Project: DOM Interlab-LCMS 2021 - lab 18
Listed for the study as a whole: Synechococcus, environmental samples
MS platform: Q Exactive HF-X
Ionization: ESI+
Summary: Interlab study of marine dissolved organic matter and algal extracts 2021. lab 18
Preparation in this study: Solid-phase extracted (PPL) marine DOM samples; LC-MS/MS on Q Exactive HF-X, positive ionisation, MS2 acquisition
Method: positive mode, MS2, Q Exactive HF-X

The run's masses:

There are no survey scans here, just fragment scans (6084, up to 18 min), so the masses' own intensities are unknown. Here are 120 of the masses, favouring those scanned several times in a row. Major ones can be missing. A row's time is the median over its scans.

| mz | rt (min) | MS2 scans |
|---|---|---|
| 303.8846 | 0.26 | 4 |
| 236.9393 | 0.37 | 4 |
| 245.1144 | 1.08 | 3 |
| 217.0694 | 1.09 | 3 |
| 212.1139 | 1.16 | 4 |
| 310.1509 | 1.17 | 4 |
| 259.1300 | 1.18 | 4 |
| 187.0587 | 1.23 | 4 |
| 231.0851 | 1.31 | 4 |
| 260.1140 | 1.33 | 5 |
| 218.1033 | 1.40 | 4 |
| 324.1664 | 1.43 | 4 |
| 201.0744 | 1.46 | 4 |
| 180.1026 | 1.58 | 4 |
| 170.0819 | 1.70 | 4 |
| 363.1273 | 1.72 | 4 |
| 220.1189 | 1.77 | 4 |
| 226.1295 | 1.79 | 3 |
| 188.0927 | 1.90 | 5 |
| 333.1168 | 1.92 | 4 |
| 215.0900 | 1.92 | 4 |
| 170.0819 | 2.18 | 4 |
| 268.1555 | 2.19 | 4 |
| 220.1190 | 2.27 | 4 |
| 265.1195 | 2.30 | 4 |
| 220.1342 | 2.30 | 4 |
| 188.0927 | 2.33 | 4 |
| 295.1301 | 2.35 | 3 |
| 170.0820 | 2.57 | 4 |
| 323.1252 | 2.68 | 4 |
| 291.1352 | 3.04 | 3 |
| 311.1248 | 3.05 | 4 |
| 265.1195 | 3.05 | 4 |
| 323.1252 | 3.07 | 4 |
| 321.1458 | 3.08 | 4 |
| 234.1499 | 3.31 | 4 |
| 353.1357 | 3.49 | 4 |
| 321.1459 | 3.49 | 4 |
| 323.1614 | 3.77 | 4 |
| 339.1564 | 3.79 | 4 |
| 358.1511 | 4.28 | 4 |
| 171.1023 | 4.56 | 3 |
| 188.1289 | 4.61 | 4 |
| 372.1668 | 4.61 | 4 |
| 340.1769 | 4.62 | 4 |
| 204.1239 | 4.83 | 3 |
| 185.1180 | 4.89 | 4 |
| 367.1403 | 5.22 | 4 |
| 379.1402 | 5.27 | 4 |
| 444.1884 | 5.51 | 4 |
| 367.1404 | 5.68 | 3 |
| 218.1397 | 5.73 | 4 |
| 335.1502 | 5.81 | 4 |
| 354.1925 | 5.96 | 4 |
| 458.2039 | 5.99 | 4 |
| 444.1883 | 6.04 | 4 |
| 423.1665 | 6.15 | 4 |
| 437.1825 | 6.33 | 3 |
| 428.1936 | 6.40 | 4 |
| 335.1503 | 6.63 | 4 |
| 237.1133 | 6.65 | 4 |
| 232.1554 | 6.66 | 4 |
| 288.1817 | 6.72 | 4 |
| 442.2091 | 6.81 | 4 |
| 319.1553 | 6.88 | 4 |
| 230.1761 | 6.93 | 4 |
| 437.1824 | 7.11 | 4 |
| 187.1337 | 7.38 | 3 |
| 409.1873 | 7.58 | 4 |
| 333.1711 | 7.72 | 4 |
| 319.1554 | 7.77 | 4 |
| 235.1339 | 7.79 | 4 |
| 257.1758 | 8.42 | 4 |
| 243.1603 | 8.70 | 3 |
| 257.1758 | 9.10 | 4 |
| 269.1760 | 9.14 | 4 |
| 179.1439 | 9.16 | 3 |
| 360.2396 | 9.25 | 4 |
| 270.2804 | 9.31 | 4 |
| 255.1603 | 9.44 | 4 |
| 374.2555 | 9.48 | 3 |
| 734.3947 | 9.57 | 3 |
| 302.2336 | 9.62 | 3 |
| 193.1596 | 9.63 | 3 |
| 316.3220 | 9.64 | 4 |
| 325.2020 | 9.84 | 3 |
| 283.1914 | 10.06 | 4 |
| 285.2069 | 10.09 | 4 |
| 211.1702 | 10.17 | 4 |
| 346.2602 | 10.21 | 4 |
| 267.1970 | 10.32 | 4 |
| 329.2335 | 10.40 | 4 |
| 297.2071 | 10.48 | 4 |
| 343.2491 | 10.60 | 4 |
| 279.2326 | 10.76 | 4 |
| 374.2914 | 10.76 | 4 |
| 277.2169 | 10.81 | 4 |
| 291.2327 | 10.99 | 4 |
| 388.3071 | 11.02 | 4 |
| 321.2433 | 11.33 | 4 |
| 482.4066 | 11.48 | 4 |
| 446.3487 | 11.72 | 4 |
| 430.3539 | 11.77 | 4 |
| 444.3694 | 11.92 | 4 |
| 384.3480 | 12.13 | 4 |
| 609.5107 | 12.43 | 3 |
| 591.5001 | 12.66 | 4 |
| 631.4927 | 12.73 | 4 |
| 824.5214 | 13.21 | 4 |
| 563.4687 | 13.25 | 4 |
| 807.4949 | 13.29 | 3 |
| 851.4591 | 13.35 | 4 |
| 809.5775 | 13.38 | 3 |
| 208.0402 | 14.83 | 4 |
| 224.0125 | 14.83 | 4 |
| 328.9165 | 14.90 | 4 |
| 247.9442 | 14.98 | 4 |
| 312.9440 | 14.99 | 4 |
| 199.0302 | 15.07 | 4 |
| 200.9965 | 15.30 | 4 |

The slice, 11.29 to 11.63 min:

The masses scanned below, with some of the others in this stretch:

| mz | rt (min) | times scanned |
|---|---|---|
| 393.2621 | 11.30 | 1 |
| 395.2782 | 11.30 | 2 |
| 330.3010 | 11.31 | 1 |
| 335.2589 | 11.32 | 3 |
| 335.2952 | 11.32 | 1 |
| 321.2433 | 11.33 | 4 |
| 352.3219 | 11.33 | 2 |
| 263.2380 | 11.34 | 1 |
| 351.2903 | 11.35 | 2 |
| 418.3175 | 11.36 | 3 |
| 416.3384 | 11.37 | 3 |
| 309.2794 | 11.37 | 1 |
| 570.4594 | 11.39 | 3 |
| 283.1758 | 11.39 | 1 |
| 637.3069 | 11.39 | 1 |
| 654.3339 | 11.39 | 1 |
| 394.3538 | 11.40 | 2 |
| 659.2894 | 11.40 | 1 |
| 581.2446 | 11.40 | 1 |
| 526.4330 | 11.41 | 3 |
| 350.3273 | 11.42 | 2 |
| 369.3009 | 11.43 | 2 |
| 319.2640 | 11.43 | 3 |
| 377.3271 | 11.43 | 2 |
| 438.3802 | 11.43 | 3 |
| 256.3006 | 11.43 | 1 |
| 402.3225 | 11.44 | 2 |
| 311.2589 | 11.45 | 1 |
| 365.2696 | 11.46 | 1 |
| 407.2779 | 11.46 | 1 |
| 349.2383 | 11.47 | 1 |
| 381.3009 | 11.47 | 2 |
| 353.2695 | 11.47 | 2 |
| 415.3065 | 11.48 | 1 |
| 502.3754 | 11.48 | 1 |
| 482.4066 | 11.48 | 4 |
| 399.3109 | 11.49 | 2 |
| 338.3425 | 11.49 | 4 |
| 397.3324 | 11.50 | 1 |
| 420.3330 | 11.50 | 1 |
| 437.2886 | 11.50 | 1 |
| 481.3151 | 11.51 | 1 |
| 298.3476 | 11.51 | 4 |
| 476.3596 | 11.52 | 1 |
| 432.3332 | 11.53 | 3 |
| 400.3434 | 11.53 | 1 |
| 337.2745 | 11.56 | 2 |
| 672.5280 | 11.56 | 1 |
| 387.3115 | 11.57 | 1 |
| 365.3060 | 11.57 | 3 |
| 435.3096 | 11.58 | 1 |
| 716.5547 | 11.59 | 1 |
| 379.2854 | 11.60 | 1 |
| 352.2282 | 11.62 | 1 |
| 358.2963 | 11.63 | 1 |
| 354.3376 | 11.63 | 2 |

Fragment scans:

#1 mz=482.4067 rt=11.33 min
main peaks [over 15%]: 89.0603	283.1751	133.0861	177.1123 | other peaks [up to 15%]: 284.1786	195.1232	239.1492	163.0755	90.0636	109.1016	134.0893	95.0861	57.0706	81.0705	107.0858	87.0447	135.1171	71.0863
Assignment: C25H56NO7+; most likely C25H52O7 as [M+NH4]+. No structure assigned. Likely class: Organooxygen compounds.
Candidates for C25H52O7 [M+NH4]+, with the chance of each: CCCCCCCCCCCCCOCCOCCOCCOCCOCCOCCO, p=28%; CCCCCCCCCCCC(C)OCCOCCOCCOCCOCCOCCO (in silico), p=6%; not listed, p=66%
Peak assignments: 163.0755 C10H11O2+; 195.1232 C8H19O5+; 239.1492 C10H23O6+; 283.1751 C12H27O7+ (C13H29N lost)

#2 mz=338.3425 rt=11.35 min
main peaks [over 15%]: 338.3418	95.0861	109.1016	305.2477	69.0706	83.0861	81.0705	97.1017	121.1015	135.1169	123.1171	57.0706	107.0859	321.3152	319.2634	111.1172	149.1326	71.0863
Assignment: C22H44NO+; most likely C22H40O as [M+NH4]+. No structure assigned.
Peak assignments: 57.0706 C4H9+; 69.0706 C5H9+; 71.0863 C5H11+; 81.0705 C6H9+; 83.0861 C6H11+; 95.0861 C7H11+; 97.1017 C7H13+; 107.0859 C8H11+; 109.1016 C8H13+; 111.1172 C8H15+; 121.1015 C9H13+; 123.1171 C9H15+; 135.1169 C10H15+; 149.1326 C11H17+; 321.3152 C22H41O+ (NH3 lost); 338.3418 C22H44NO+ precursor

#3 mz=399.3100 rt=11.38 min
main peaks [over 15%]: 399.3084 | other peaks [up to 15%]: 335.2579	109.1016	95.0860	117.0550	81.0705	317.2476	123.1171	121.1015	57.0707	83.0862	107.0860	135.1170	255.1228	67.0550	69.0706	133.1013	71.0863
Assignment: C21H44NaO5+; most likely C21H44O5 as [M+Na]+. No structure assigned. Likely class: Organooxygen compounds. This ion alone may not settle the call.
Peak assignments: 57.0707 C4H9+; 67.0550 C5H7+; 69.0706 C5H9+; 71.0863 C5H11+; 81.0705 C6H9+; 83.0862 C6H11+; 95.0860 C7H11+; 107.0860 C8H11+; 109.1016 C8H13+; 117.0550 C5H9O3+; 121.1015 C9H13+; 123.1171 C9H15+; 133.1013 C10H13+; 135.1170 C10H15+; 399.3084 C21H44NaO5+ precursor

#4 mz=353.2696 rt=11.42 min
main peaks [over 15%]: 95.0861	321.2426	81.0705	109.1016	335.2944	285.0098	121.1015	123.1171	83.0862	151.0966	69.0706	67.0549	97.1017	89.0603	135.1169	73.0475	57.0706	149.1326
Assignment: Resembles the [M+H-H2O]+ spectrum of FA 18:1;O methyl ester (m/z 295.2632); the precursor differs by +C2H2O2. 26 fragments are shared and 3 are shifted. That gives C21H37O4+. The scaffold is a hypothesis.
Peak assignments: 57.0706 C4H9+; 67.0549 C5H7+; 69.0706 C5H9+; 81.0705 C6H9+; 83.0862 C6H11+; 95.0861 C7H11+; 97.1017 C7H13+; 109.1016 C8H13+; 121.1015 C9H13+; 123.1171 C9H15+; 135.1169 C10H15+; 149.1326 C11H17+; 321.2426 C20H33O3+ (CH4O lost)

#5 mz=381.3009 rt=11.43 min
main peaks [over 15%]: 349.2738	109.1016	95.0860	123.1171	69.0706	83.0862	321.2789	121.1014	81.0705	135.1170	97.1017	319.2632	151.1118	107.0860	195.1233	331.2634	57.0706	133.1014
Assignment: The ion is C23H41O4+.
Peak assignments: 57.0706 C4H9+; 69.0706 C5H9+; 81.0705 C6H9+; 83.0862 C6H11+; 95.0860 C7H11+; 97.1017 C7H13+; 107.0860 C8H11+; 109.1016 C8H13+; 121.1014 C9H13+; 123.1171 C9H15+; 133.1014 C10H13+; 135.1170 C10H15+; 151.1118 C10H15O+; 319.2632 C21H35O2+ (C2H6O2 lost); 321.2789 C21H37O2+ (C2H4O2 lost); 331.2634 C22H35O2+; 349.2738 C22H37O3+ (CH4O lost)

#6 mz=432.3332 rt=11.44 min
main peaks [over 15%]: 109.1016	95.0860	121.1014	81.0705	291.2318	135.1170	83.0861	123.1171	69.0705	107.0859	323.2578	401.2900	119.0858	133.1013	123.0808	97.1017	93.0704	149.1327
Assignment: C23H46NO6+; most likely C23H42O6 as [M+NH4]+. No structure assigned.
Peak assignments: 69.0705 C5H9+; 81.0705 C6H9+; 83.0861 C6H11+; 93.0704 C7H9+; 95.0860 C7H11+; 97.1017 C7H13+; 107.0859 C8H11+; 109.1016 C8H13+; 119.0858 C9H11+; 121.1014 C9H13+; 123.0808 C8H11O+; 123.1171 C9H15+; 133.1013 C10H13+; 135.1170 C10H15+; 149.1327 C11H17+; 323.2578 C20H35O3+; 401.2900 C22H41O6+ (CH5N lost)

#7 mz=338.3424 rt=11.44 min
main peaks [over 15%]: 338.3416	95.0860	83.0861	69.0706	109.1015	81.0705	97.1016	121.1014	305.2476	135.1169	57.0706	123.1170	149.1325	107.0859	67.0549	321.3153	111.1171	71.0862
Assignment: C22H44NO+; most likely C22H40O as [M+NH4]+. No structure assigned.
Peak assignments: 57.0706 C4H9+; 67.0549 C5H7+; 69.0706 C5H9+; 71.0862 C5H11+; 81.0705 C6H9+; 83.0861 C6H11+; 95.0860 C7H11+; 97.1016 C7H13+; 107.0859 C8H11+; 109.1015 C8H13+; 111.1171 C8H15+; 121.1014 C9H13+; 123.1170 C9H15+; 135.1169 C10H15+; 149.1325 C11H17+; 321.3153 C22H41O+ (NH3 lost); 338.3416 C22H44NO+ precursor

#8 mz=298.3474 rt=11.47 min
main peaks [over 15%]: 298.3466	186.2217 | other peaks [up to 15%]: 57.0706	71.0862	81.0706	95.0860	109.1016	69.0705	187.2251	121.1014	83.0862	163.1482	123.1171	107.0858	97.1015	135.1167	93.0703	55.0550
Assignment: Best ion formula, uncertain: C20H44N+. Likely class: Organonitrogen compounds.
Peak assignments: 55.0550 C4H7+; 57.0706 C4H9+; 69.0705 C5H9+; 71.0862 C5H11+; 83.0862 C6H11+; 97.1015 C7H13+; 186.2217 C12H28N+ (C8H16 lost); 298.3466 C20H44N+ precursor

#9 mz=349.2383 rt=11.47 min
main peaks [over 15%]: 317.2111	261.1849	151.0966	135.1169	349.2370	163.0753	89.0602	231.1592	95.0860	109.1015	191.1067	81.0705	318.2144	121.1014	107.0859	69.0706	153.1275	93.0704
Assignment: C21H33O4+; most likely C21H32O4 as [M+H]+. No structure assigned.
Peak assignments: 69.0706 C5H9+; 81.0705 C6H9+; 93.0704 C7H9+; 95.0860 C7H11+; 107.0859 C8H11+; 109.1015 C8H13+; 121.1014 C9H13+; 135.1169 C10H15+; 151.0966 C6H15O4+ (C15H18 lost); 153.1275 C10H17O+ (C11H16O3 lost); 163.0753 C10H11O2+ (C11H22O2 lost); 191.1067 C12H15O2+ (C9H18O2 lost); 231.1592 C12H23O4+ (C9H10 lost); 261.1849 C17H25O2+ (C4H8O2 lost); 317.2111 C20H29O3+ (CH4O lost); 349.2370 C21H33O4+ precursor

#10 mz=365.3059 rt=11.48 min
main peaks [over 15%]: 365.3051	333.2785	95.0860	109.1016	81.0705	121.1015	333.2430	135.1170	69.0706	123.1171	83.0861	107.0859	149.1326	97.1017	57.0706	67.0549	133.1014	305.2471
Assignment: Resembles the [M+H-H2O]+ spectrum of FA 18:1;O methyl ester (m/z 295.2632); the precursor differs by +C4H6O. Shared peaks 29, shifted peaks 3. That gives C23H41O3+. The link is tentative.
Peak assignments: 57.0706 C4H9+; 67.0549 C5H7+; 69.0706 C5H9+; 81.0705 C6H9+; 83.0861 C6H11+; 95.0860 C7H11+; 97.1017 C7H13+; 107.0859 C8H11+; 109.1016 C8H13+; 121.1015 C9H13+; 123.1171 C9H15+; 133.1014 C10H13+; 135.1170 C10H15+; 149.1326 C11H17+; 333.2785 C22H37O2+ (CH4O lost); 365.3051 C23H41O3+ precursor

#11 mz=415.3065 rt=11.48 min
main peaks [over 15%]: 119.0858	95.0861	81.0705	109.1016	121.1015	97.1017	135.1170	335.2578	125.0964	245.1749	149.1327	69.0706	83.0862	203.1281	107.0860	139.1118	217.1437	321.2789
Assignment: Appears at about the same time as scan 6, and the two masses fit one molecule, C23H42O6, as [M+NH4]+ there and [M+H]+ here. So this ion is probably C23H43O6+.
Peak assignments: 69.0706 C5H9+; 81.0705 C6H9+; 83.0862 C6H11+; 95.0861 C7H11+; 97.1017 C7H13+; 107.0860 C8H11+; 109.1016 C8H13+; 119.0858 C9H11+; 121.1015 C9H13+; 125.0964 C8H13O+; 135.1170 C10H15+; 139.1118 C9H15O+; 149.1327 C11H17+; 203.1281 C10H19O4+; 217.1437 C11H21O4+ (C12H22O2 lost); 245.1749 C13H25O4+ (C10H18O2 lost); 321.2789 C21H37O2+ (C2H6O4 lost); 335.2578 C21H35O3+

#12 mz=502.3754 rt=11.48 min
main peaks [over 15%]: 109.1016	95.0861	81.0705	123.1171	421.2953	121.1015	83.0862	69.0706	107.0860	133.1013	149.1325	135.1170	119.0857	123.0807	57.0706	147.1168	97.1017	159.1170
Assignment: Best ion formula, uncertain: C27H52NO7+.
Peak assignments: 57.0706 C4H9+; 69.0706 C5H9+; 81.0705 C6H9+; 83.0862 C6H11+; 95.0861 C7H11+; 97.1017 C7H13+; 107.0860 C8H11+; 109.1016 C8H13+; 119.0857 C9H11+; 121.1015 C9H13+; 123.0807 C8H11O+; 123.1171 C9H15+; 133.1013 C10H13+; 135.1170 C10H15+; 147.1168 C11H15+; 149.1325 C11H17+; 159.1170 C12H15+; 421.2953 C25H41O5+

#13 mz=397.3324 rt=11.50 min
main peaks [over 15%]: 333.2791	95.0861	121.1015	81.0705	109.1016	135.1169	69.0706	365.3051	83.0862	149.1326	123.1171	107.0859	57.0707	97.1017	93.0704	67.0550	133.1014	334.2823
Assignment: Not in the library, but it fragments like MG 16:1 offset by +68.0626 = +C5H8. (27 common, 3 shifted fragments) Likely C24H44O4, observed as [M+H]+. The scaffold is a hypothesis.
Peak assignments: 57.0707 C4H9+; 67.0550 C5H7+; 69.0706 C5H9+; 81.0705 C6H9+; 83.0862 C6H11+; 93.0704 C7H9+; 95.0861 C7H11+; 97.1017 C7H13+; 107.0859 C8H11+; 109.1016 C8H13+; 121.1015 C9H13+; 123.1171 C9H15+; 133.1014 C10H13+; 135.1169 C10H15+; 149.1326 C11H17+

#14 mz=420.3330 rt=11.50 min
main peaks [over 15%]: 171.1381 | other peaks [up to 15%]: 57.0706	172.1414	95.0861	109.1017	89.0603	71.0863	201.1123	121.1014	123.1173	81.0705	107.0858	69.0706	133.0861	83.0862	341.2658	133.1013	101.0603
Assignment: Likely Triethylene glycol bis(2-ethylhexanoate), CCCCC(CC)C(=O)OCCOCCOCCOC(=O)C(CC)CCCC (C22H42O6, [M+NH4]+).
Candidates for C22H42O6 [M+NH4]+, with the chance of each: Triethylene glycol bis(2-ethylhexanoate), CCCCC(CC)C(=O)OCCOCCOCCOC(=O)C(CC)CCCC, p=83%; not listed, p=17%
Peak assignments: 57.0706 C4H9+ (piece *CCCC); 95.0861 C7H11+; 171.1381 C10H19O2+ (piece *CCOC(=O)C(CC)CCCC)

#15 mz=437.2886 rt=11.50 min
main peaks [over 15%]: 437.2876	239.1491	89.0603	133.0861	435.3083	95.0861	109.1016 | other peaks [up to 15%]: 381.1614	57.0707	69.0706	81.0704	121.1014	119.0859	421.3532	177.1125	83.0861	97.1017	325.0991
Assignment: Elutes with scan 6, and the two masses fit one molecule, C23H42O6, as [M+NH4]+ there and [M+Na]+ here. So this ion is probably C23H42NaO6+.
Peak assignments: 57.0707 C4H9+; 69.0706 C5H9+; 81.0704 C6H9+; 83.0861 C6H11+; 95.0861 C7H11+; 97.1017 C7H13+; 109.1016 C8H13+; 119.0859 C9H11+; 121.1014 C9H13+; 239.1491 C10H23O6+ (C13H19Na lost); 437.2876 C23H42NaO6+ precursor

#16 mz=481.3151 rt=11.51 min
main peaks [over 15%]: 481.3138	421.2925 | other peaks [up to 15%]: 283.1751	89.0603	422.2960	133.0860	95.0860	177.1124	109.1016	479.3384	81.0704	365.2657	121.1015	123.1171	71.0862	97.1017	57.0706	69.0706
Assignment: C25H46NaO7+; most likely C25H46O7 as [M+Na]+. No structure assigned. This ion alone may not settle the call.
Peak assignments: 81.0704 C6H9+; 95.0860 C7H11+; 109.1016 C8H13+; 121.1015 C9H13+; 283.1751 C12H27O7+ (C13H19Na lost); 365.2657 C20H38NaO4+ (C5H8O3 lost); 421.2925 C23H42NaO5+ (C2H4O2 lost); 481.3138 C25H46NaO7+ precursor

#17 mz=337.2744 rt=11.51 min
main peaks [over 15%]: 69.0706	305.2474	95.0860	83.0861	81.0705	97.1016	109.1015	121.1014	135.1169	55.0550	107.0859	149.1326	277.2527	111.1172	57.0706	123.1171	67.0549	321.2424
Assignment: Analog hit: FA 18:1;O methyl ester | [M+H-H2O]+ | delta +42.0106 | +C2H2O. (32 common, 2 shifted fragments) Ion formula C21H37O3+. Suggests an acetyl group added. The link is tentative.
Peak assignments: 55.0550 C4H7+; 57.0706 C4H9+; 67.0549 C5H7+; 69.0706 C5H9+; 81.0705 C6H9+; 83.0861 C6H11+; 95.0860 C7H11+; 97.1016 C7H13+; 107.0859 C8H11+; 109.1015 C8H13+; 111.1172 C8H15+; 121.1014 C9H13+; 123.1171 C9H15+; 135.1169 C10H15+; 149.1326 C11H17+ (C10H20O3 lost); 305.2474 C20H33O2+ (CH4O lost)

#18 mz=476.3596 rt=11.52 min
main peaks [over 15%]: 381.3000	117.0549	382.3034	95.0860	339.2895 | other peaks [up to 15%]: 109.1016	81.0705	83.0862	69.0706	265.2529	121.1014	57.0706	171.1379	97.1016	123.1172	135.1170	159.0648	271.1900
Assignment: Appears at about the same time as scan 16, and the two masses fit one molecule, C25H46O7, as [M+Na]+ there and [M+NH4]+ here. That would make the ion C25H50NO7+.
Candidates for C25H46O7 [M+NH4]+, with the chance of each: CCCCCCCCCCCCCCCC(CC(=O)OC(CO)COC(C)=O)OC(C)=O, p=9%; not listed, p=91%
Peak assignments: 57.0706 C4H9+; 69.0706 C5H9+; 81.0705 C6H9+; 83.0862 C6H11+; 95.0860 C7H11+; 97.1016 C7H13+; 109.1016 C8H13+; 117.0549 C5H9O3+; 121.1014 C9H13+; 123.1172 C9H15+; 135.1170 C10H15+; 159.0648 C7H11O4+; 171.1379 C10H19O2+; 265.2529 C18H33O+; 271.1900 C15H27O4+; 339.2895 C21H39O3+ (C4H11NO4 lost); 381.3000 C23H41O4+

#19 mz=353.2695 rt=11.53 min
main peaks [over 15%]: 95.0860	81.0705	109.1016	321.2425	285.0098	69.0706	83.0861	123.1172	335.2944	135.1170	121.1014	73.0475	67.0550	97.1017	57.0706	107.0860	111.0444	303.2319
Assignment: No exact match. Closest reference: FA 18:1;O methyl ester ([M+H-H2O]+ 295.2632), shifted by +58.0055 (+C2H2O2). 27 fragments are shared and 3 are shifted. That gives C21H37O4+. The scaffold is a hypothesis.
Peak assignments: 57.0706 C4H9+; 67.0550 C5H7+; 69.0706 C5H9+; 81.0705 C6H9+; 83.0861 C6H11+; 95.0860 C7H11+; 97.1017 C7H13+; 107.0860 C8H11+; 109.1016 C8H13+; 121.1014 C9H13+; 123.1172 C9H15+; 135.1170 C10H15+; 303.2319 C20H31O2+; 321.2425 C20H33O3+ (CH4O lost)

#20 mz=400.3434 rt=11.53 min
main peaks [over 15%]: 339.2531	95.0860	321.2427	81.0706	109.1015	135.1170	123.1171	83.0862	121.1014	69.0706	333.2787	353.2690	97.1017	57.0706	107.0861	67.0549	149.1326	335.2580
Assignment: Best ion formula, uncertain: C23H46NO4+.
Peak assignments: 57.0706 C4H9+; 67.0549 C5H7+; 69.0706 C5H9+; 81.0706 C6H9+; 83.0862 C6H11+; 95.0860 C7H11+; 97.1017 C7H13+; 107.0861 C8H11+; 109.1015 C8H13+; 121.1014 C9H13+; 123.1171 C9H15+; 135.1170 C10H15+; 149.1326 C11H17+; 333.2787 C22H37O2+

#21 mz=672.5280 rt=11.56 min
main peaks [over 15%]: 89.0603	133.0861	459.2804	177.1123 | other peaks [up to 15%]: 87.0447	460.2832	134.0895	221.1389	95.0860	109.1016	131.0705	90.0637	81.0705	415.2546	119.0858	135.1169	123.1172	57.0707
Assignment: C34H74NO11+; most likely C34H70O11 as [M+NH4]+. No structure assigned. Likely class: Organooxygen compounds.
Candidates for C34H70O11 [M+NH4]+, with the chance of each: CCCCCCCCCCCCCCOCCOCCOCCOCCOCCOCCOCCOCCOCCOCCO, p=28%; CCCCCCCCCCCCC(C)OCCOCCOCCOCCOCCOCCOCCOCCOCCOCCO (in silico), p=5%; not listed, p=67%
Peak assignments: 87.0447 C4H7O2+; 89.0603 C4H9O2+; 95.0860 C7H11+; 109.1016 C8H13+; 133.0861 C6H13O3+; 177.1123 C8H17O4+; 221.1389 C10H21O5+; 459.2804 C20H43O11+

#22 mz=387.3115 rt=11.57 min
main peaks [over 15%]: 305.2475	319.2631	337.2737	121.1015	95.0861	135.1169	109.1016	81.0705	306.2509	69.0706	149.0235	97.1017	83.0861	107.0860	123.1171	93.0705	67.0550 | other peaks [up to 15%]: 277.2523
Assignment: C22H43O5+; most likely C22H42O5 as [M+H]+. No structure assigned. Likely class: Fatty Acyls.
Peak assignments: 67.0550 C5H7+; 69.0706 C5H9+; 81.0705 C6H9+; 83.0861 C6H11+; 93.0705 C7H9+; 95.0861 C7H11+; 97.1017 C7H13+; 107.0860 C8H11+; 109.1016 C8H13+; 121.1015 C9H13+; 123.1171 C9H15+; 135.1169 C10H15+; 277.2523 C19H33O+; 305.2475 C20H33O2+; 319.2631 C21H35O2+; 337.2737 C21H37O3+

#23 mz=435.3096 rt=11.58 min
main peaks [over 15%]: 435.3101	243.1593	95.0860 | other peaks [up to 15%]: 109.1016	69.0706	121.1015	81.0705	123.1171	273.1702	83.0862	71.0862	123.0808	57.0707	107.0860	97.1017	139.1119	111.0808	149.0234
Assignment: C24H44NaO5+; most likely C24H44O5 as [M+Na]+. No structure assigned. This ion alone may not settle the call.
Peak assignments: 57.0707 C4H9+; 69.0706 C5H9+; 71.0862 C5H11+; 81.0705 C6H9+; 83.0862 C6H11+; 95.0860 C7H11+; 97.1017 C7H13+; 107.0860 C8H11+; 109.1016 C8H13+; 111.0808 C7H11O+; 121.1015 C9H13+; 123.0808 C8H11O+; 123.1171 C9H15+; 139.1119 C9H15O+; 243.1593 C13H23O4+ (C11H21NaO lost); 273.1702 C14H25O5+ (C10H19Na lost); 435.3101 C24H44NaO5+ precursor

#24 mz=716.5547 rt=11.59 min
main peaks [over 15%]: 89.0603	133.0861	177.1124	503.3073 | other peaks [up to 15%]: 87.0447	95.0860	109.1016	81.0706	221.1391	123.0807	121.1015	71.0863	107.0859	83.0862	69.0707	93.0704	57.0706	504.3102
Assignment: Tentatively CCCCCCCCCCCCCCOCCOCCOCCOCCOCCOCCOCCOCCOCCOCCOCCO or a related isomer (C36H74O12, [M+NH4]+). Likely class: Organooxygen compounds.
Peak assignments: 69.0707 C5H9+; 71.0863 C5H11+; 81.0706 C6H9+; 83.0862 C6H11+; 87.0447 C4H7O2+; 89.0603 C4H9O2+; 95.0860 C7H11+; 107.0859 C8H11+; 109.1016 C8H13+; 121.1015 C9H13+; 123.0807 C8H11O+; 133.0861 C6H13O3+; 177.1124 C8H17O4+; 221.1391 C10H21O5+; 503.3073 C22H47O12+

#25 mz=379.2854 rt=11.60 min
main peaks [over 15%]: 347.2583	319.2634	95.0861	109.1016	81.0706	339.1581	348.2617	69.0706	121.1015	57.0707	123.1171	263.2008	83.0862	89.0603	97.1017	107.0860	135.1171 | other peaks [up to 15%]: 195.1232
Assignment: C23H39O4+; most likely C23H38O4 as [M+H]+. No structure assigned.
Peak assignments: 57.0707 C4H9+; 69.0706 C5H9+; 81.0706 C6H9+; 83.0862 C6H11+; 95.0861 C7H11+; 97.1017 C7H13+; 107.0860 C8H11+; 109.1016 C8H13+; 121.1015 C9H13+; 123.1171 C9H15+; 135.1171 C10H15+; 263.2008 C17H27O2+ (C6H12O2 lost); 319.2634 C21H35O2+ (C2H4O2 lost); 347.2583 C22H35O3+ (CH4O lost)

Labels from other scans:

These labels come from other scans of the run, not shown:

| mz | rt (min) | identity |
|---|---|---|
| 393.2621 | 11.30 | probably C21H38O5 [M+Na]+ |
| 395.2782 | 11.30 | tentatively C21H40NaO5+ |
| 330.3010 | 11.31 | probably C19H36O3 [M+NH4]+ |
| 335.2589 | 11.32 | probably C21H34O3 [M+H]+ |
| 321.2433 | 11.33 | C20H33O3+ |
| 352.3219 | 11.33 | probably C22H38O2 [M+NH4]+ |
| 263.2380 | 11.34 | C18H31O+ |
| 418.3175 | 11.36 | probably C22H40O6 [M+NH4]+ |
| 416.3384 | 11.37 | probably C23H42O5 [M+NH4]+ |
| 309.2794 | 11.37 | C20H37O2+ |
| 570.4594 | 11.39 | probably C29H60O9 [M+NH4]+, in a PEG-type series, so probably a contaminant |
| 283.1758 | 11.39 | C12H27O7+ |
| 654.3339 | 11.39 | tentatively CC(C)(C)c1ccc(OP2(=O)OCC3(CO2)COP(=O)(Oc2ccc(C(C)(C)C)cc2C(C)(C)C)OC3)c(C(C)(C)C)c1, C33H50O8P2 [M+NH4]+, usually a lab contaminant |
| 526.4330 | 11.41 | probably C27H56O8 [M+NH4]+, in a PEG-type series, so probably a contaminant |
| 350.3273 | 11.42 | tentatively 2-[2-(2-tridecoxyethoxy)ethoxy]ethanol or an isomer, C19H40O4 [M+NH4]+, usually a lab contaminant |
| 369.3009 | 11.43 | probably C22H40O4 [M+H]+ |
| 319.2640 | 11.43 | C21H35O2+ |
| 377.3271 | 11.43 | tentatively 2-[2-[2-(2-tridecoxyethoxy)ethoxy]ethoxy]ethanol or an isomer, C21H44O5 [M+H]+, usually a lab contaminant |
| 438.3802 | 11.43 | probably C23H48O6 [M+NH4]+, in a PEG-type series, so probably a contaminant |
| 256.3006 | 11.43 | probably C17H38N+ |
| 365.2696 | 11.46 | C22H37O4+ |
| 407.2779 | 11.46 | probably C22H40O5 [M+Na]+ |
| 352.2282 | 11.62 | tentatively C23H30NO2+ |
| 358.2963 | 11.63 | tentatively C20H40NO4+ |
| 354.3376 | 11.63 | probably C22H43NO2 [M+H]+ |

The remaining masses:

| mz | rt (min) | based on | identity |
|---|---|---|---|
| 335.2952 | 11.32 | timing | probably [M+H]+ of the molecule that gives 352.3219 (C22H38O2) |
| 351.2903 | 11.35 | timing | probably [M+H-H2O]+ of the molecule that gives 369.3009 (C22H40O4) |
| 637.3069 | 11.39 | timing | probably [M+H]+ of the molecule that gives 654.3339 (C33H50O8P2), usually a lab contaminant |
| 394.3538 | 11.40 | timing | probably [M+NH4]+ of the molecule that gives 377.3271 (C21H44O5), usually a lab contaminant |
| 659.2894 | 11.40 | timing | probably [M+Na]+ of the molecule that gives 654.3339 (C33H50O8P2), usually a lab contaminant |
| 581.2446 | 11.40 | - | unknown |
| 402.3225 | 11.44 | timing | probably [M+NH4]+ of the molecule that gives 407.2779 (C22H40O5) |
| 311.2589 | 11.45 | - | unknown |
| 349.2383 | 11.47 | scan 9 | probably C21H32O4 [M+H]+ |
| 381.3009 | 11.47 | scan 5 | C23H41O4+ |
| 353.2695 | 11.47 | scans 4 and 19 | C21H37O4+ |
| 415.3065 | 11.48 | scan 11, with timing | probably [M+H]+ of the molecule that gives 432.3332 (C23H42O6) |
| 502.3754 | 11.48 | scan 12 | tentatively C27H52NO7+ |
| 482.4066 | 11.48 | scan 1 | probably C25H52O7 [M+NH4]+, in a PEG-type series, so probably a contaminant |
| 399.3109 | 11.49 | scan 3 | probably C21H44O5 [M+Na]+ |
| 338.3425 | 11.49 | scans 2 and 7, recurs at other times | probably C22H40O [M+NH4]+ (perhaps background, or a peak's tail) |
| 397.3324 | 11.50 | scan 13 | probably C24H44O4 [M+H]+ |
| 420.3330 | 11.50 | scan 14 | likely Triethylene glycol bis(2-ethylhexanoate), C22H42O6 [M+NH4]+, usually a lab contaminant |
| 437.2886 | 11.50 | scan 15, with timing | probably [M+Na]+ of the molecule that gives 432.3332 (C23H42O6) |
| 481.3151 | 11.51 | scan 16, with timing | probably [M+Na]+ of the molecule that gives 476.3596 (C25H46O7) |
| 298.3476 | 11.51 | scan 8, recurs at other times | tentatively C20H44N+ (perhaps background, or a peak's tail) |
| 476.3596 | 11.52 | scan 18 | probably C25H46O7 [M+NH4]+ |
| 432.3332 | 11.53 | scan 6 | probably C23H42O6 [M+NH4]+ |
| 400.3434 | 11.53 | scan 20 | tentatively C23H46NO4+ |
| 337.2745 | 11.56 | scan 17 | C21H37O3+ |
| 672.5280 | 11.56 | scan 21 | probably C34H70O11 [M+NH4]+ |
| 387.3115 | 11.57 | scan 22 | probably C22H42O5 [M+H]+ |
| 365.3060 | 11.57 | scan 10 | C23H41O3+ |
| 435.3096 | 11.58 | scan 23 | probably C24H44O5 [M+Na]+ |
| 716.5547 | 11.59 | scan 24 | tentatively CCCCCCCCCCCCCCOCCOCCOCCOCCOCCOCCOCCOCCOCCOCCOCCO or an isomer, C36H74O12 [M+NH4]+, usually a lab contaminant |
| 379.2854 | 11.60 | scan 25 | probably C23H38O4 [M+H]+ |

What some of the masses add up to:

- At 11.33 min, 2 masses probably come from one molecule, C22H38O2: 352.3219 [M+NH4]+ and 335.2952 [M+H]+.
- At 11.39 min, 3 masses probably come from one molecule, tentatively CC(C)(C)c1ccc(OP2(=O)OCC3(CO2)COP(=O)(Oc2ccc(C(C)(C)C)cc2C(C)(C)C)OC3)c(C(C)(C)C)c1 (C33H50O8P2), usually a lab contaminant: 654.3339 [M+NH4]+, 637.3069 [M+H]+ and 659.2894 [M+Na]+.
- At 11.43 min, 2 masses probably come from one molecule, C22H40O4: 369.3009 [M+H]+ and 351.2903 [M+H-H2O]+.
- At 11.43 min, 2 masses probably come from one molecule, tentatively 2-[2-[2-(2-tridecoxyethoxy)ethoxy]ethoxy]ethanol or an isomer (C21H44O5), usually a lab contaminant: 377.3271 [M+H]+ and 394.3538 [M+NH4]+.
- At 11.46 min, 2 masses probably come from one molecule, C22H40O5: 407.2779 [M+Na]+ and 402.3225 [M+NH4]+.
- At 11.52 min, 2 masses probably come from one molecule, C25H46O7: 476.3596 [M+NH4]+ and 481.3151 [M+Na]+.
- At 11.53 min, 3 masses probably come from one molecule, C23H42O6: 432.3332 [M+NH4]+, 415.3065 [M+H]+ and 437.2886 [M+Na]+.